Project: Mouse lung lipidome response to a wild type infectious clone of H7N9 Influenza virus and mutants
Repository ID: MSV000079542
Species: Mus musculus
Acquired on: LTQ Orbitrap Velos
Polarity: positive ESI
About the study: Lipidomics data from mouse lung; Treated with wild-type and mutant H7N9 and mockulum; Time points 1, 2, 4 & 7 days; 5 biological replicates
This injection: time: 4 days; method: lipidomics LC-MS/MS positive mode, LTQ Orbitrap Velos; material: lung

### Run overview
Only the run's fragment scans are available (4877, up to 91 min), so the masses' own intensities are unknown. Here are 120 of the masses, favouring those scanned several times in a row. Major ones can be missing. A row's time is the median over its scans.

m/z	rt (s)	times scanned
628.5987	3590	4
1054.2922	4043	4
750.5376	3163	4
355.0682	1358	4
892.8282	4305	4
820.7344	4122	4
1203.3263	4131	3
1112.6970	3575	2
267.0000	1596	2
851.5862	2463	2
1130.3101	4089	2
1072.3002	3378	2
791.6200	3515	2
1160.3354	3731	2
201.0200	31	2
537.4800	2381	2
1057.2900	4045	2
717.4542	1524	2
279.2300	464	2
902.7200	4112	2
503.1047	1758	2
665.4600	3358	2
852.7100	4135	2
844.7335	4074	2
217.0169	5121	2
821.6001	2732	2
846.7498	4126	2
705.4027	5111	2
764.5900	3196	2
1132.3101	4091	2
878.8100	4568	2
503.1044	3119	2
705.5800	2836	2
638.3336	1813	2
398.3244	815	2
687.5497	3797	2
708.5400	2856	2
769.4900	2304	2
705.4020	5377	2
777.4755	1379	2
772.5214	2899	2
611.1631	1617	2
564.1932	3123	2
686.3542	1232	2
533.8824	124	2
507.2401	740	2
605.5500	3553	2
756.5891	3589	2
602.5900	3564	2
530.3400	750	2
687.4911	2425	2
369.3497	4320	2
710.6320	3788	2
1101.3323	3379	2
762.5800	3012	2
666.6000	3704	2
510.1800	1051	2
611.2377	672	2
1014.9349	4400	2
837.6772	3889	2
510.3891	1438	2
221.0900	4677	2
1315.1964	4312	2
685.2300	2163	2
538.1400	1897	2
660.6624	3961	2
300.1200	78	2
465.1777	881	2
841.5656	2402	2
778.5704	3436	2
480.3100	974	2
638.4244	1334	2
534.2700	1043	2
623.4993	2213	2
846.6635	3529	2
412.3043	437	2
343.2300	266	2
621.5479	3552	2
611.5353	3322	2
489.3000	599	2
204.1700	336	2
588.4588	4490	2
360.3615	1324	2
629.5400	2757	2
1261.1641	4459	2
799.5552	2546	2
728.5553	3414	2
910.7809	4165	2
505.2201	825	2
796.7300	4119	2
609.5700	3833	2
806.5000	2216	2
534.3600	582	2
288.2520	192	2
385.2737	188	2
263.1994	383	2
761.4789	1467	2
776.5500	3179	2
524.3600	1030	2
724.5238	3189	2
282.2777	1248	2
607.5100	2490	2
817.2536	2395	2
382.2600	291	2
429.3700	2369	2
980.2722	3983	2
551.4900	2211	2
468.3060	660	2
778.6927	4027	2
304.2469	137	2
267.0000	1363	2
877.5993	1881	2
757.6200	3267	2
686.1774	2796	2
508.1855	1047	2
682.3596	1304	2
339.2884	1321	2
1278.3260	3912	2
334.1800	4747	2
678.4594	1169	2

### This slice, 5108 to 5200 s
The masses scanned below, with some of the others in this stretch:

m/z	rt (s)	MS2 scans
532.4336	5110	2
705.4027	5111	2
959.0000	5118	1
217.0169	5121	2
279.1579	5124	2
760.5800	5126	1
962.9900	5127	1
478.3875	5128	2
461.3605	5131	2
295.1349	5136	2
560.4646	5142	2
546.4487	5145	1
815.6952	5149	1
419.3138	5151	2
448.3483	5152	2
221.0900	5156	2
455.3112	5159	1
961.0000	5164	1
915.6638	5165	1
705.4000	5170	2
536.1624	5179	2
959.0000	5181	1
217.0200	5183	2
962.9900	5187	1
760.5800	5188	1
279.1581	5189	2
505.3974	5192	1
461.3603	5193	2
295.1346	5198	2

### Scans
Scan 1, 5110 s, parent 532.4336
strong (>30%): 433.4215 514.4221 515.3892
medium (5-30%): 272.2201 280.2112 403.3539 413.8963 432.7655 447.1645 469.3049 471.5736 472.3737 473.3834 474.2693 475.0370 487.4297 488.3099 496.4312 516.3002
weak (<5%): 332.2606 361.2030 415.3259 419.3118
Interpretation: Tentative composition C33H58NO4+. Much of the strong signal is not assigned to this ion.

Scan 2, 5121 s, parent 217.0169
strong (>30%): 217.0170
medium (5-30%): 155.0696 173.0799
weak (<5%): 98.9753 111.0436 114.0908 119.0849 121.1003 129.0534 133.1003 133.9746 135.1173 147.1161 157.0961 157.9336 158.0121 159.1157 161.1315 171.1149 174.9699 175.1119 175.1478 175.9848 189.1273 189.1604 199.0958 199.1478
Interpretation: Mass differences fit C3H6 to 174.9699. Low-mass fragments fit 111.0436 C6H7O2+.

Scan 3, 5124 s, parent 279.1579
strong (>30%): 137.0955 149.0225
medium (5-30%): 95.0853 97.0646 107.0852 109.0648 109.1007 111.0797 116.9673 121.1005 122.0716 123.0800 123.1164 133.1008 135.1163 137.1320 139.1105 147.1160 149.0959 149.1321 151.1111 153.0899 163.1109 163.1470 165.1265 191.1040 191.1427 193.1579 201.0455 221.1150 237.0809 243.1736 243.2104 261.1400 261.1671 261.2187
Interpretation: C16H23O4+; most likely C16H22O4 as [M+H]+. No structure assigned. Estimated probability 0.86. Class: Benzene and substituted derivatives.
Annotated peaks: 193.1579 = C13H21O+ | 191.1427 = C13H19O+ | 165.1265 = C11H17O+ | 163.1470 = C12H19+ | 163.1109 = C11H15O+ | 153.0899 = C9H13O2+ | 151.1111 = C10H15O+ | 149.1321 = C11H17+ | 149.0959 = C10H13O+ | 149.0225 = C8H5O3+ | 147.1160 = C11H15+ | 139.1105 = C9H15O+ | 137.1320 = C10H17+ | 137.0955 = C9H13O+ | 135.1163 = C10H15+ | 133.1008 = C10H13+ | 123.1164 = C9H15+ | 123.0800 = C8H11O+ | 121.1005 = C9H13+ | 111.0797 = C7H11O+ | 109.1007 = C8H13+ | 109.0648 = C7H9O+ | 107.0852 = C8H11+ | 97.0646 = C6H9O+ | 95.0853 = C7H11+
Structure candidates for C16H22O4 [M+H]+, most likely first: 0.20 Dibutyl phthalate, CCCCOC(=O)c1ccccc1C(=O)OCCCC | 0.08 Diisobutyl phthalate, CC(C)COC(=O)c1ccccc1C(=O)OCC(C)C | 0.08 MEHP, CCCCC(CC)COC(=O)c1ccccc1C(=O)O | 0.05 Octyl hydrogen phthalate, CCCCCCCCOC(=O)c1ccccc1C(=O)O | 0.59 not listed

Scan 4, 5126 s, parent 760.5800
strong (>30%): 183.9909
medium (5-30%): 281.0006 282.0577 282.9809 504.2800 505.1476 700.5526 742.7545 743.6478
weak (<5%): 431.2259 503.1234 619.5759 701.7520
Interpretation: Tentative composition C42H83NO8P+. Estimated probability 0.89. Class: Glycerophospholipids.
Annotated peaks: 619.5759 = C37H80O4P+ | 183.9909 = C7H5O4P+•

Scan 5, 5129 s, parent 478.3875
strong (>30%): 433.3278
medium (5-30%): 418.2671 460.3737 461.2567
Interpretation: Tentative formulas, best first: C29H52NO4+, score 0.55. Top candidate: [M+H]+ of C29H51NO4.

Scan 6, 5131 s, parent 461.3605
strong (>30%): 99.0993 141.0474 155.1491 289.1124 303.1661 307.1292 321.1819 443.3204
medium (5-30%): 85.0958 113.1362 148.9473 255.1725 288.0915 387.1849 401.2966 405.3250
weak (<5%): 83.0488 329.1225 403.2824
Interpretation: The ion is C29H49O4+. This scan alone may not settle the call. Much of the strong signal is not assigned to this ion.

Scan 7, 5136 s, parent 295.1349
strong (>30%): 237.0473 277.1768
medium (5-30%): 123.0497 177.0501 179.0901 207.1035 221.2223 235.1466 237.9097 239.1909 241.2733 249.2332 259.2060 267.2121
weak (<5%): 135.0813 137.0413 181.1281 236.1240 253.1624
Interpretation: Reads as siloxane background ion. This scan alone may not settle the call. Estimated probability 0.93.

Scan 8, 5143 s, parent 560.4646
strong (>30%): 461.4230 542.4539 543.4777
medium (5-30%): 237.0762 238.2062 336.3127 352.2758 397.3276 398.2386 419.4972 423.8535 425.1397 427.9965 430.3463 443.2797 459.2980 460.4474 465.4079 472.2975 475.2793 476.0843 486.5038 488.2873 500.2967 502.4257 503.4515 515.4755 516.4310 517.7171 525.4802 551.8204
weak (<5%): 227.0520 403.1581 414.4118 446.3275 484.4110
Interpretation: Tentative composition C35H62NO4+.

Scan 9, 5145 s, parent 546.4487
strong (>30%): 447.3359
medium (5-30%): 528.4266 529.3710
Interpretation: Tentative composition C34H60NO4+. This scan alone may not settle the call.

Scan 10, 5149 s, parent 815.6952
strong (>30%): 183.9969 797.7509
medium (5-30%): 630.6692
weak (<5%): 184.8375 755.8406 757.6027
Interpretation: Tentative composition C47H96N2O6P+. Much of the strong signal is not assigned to this ion.

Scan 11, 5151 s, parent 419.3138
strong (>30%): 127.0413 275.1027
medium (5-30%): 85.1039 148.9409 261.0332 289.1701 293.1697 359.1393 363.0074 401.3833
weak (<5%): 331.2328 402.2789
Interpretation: The ion is C26H43O4+. This scan alone may not settle the call. Much of the strong signal is not assigned to this ion.

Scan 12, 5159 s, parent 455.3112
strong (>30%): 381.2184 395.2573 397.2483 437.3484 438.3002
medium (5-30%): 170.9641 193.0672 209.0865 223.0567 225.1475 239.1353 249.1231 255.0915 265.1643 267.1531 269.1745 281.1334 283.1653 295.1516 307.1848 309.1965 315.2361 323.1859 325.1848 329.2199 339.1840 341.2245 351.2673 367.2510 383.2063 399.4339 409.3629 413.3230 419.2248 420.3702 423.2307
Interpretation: Tentative composition C27H44NaO4+. This scan alone may not settle the call.

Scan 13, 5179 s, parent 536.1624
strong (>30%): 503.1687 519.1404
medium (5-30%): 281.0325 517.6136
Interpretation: Reads as siloxane background ion. This scan alone may not settle the call. Estimated probability 0.93.

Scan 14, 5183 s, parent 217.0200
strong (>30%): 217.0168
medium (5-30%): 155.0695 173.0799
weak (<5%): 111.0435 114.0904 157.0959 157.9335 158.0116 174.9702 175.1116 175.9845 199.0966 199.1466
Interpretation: Unassigned.

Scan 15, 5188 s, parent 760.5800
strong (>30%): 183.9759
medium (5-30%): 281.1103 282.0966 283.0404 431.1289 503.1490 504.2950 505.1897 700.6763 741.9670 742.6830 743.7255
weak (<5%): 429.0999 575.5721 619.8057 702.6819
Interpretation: The ion is C42H83NO8P+. Estimated probability 0.90. Class: Glycerophospholipids.
Annotated peaks: 575.5721 = C39H75O2+

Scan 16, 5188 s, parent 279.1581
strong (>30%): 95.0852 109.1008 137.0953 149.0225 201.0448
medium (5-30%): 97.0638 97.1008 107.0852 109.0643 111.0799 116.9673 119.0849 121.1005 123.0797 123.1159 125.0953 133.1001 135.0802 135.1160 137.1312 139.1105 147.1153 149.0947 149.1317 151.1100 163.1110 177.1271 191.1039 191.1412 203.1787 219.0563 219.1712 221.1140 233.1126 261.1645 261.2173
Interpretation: C16H23O4+; most likely C16H22O4 as [M+H]+. No structure assigned. Estimated probability 0.84. Class: Benzene and substituted derivatives.
Annotated peaks: 177.1271 = C12H17O+ | 163.1110 = C11H15O+ | 149.1317 = C11H17+ | 149.0947 = C10H13O+ | 149.0225 = C8H5O3+ | 147.1153 = C11H15+ | 139.1105 = C9H15O+ | 137.1312 = C10H17+ | 137.0953 = C9H13O+ | 135.1160 = C10H15+ | 135.0802 = C9H11O+ | 133.1001 = C10H13+ | 125.0953 = C8H13O+ | 123.1159 = C9H15+ | 123.0797 = C8H11O+ | 121.1005 = C9H13+ | 119.0849 = C9H11+ | 111.0799 = C7H11O+ | 109.1008 = C8H13+ | 109.0643 = C7H9O+ | 107.0852 = C8H11+ | 97.1008 = C7H13+ | 97.0638 = C6H9O+ | 95.0852 = C7H11+
Structure candidates for C16H22O4 [M+H]+, most likely first: 0.20 Diisobutyl phthalate, CC(C)COC(=O)c1ccccc1C(=O)OCC(C)C | 0.14 Dibutyl phthalate, CCCCOC(=O)c1ccccc1C(=O)OCCCC | 0.04 MEHP, CCCCC(CC)COC(=O)c1ccccc1C(=O)O | 0.03 di-sec-butyl phthalate, CCC(C)OC(=O)c1ccccc1C(=O)OC(C)CC | 0.03 Di-tert-butyl phthalate, CC(C)(C)OC(=O)c1ccccc1C(=O)OC(C)(C)C | 0.56 not listed

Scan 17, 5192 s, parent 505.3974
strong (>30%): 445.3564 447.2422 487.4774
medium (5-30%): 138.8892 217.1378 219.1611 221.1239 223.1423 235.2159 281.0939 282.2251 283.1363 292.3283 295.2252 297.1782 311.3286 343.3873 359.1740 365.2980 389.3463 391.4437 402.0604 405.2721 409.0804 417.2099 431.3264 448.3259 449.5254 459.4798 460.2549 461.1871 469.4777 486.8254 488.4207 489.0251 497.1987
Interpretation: Tentative composition C30H53N2O4+. This scan alone may not settle the call. Much of the strong signal is not assigned to this ion.

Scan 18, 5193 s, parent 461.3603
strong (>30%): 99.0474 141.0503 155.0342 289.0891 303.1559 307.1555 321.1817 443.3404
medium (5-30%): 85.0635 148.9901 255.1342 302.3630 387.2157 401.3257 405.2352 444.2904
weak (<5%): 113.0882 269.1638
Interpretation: The ion is C29H49O4+. This scan alone may not settle the call. Much of the strong signal is not assigned to this ion.

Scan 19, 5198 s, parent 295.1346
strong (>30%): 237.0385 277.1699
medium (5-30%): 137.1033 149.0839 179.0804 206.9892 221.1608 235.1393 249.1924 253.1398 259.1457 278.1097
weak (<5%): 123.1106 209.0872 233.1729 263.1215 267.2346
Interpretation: Reads as siloxane background ion. This scan alone may not settle the call. Estimated probability 0.93.

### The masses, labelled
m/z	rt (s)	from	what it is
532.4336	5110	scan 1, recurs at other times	tentatively C33H58NO4+ (the spectrum may be mixed) (perhaps background, or a peak's tail)
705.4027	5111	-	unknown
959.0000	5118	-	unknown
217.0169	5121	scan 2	unknown
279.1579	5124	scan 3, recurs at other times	probably C16H22O4 [M+H]+ (perhaps background, or a peak's tail)
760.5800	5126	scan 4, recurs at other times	tentatively C42H83NO8P+ (perhaps background, or a peak's tail)
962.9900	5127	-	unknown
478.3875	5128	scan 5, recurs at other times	unknown (perhaps background, or a peak's tail)
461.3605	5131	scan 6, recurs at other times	probably C29H49O4+ (the spectrum may be mixed) (perhaps background, or a peak's tail)
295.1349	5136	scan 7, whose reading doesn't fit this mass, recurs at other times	unknown (perhaps background, or a peak's tail)
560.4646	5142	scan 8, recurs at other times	tentatively C35H62NO4+ (perhaps background, or a peak's tail)
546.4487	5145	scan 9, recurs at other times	tentatively C34H60NO4+ (perhaps background, or a peak's tail)
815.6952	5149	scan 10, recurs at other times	tentatively C47H96N2O6P+ (the spectrum may be mixed) (perhaps background, or a peak's tail)
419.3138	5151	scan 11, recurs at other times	probably C26H43O4+ (the spectrum may be mixed) (perhaps background, or a peak's tail)
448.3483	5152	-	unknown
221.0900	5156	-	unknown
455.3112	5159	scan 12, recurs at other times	tentatively C27H44NaO4+ (perhaps background, or a peak's tail)
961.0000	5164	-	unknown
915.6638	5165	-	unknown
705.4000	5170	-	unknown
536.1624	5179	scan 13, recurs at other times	probably a siloxane background ion (perhaps background, or a peak's tail)
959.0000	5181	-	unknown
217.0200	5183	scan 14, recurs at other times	unknown (perhaps background, or a peak's tail)
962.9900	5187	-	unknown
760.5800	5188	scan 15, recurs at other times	C42H83NO8P+ (perhaps background, or a peak's tail)
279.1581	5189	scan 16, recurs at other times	probably C16H22O4 [M+H]+ (perhaps background, or a peak's tail)
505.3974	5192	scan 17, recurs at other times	tentatively C30H53N2O4+ (the spectrum may be mixed) (perhaps background, or a peak's tail)
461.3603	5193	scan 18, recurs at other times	probably C29H49O4+ (the spectrum may be mixed) (perhaps background, or a peak's tail)
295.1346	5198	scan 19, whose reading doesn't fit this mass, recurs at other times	unknown (perhaps background, or a peak's tail)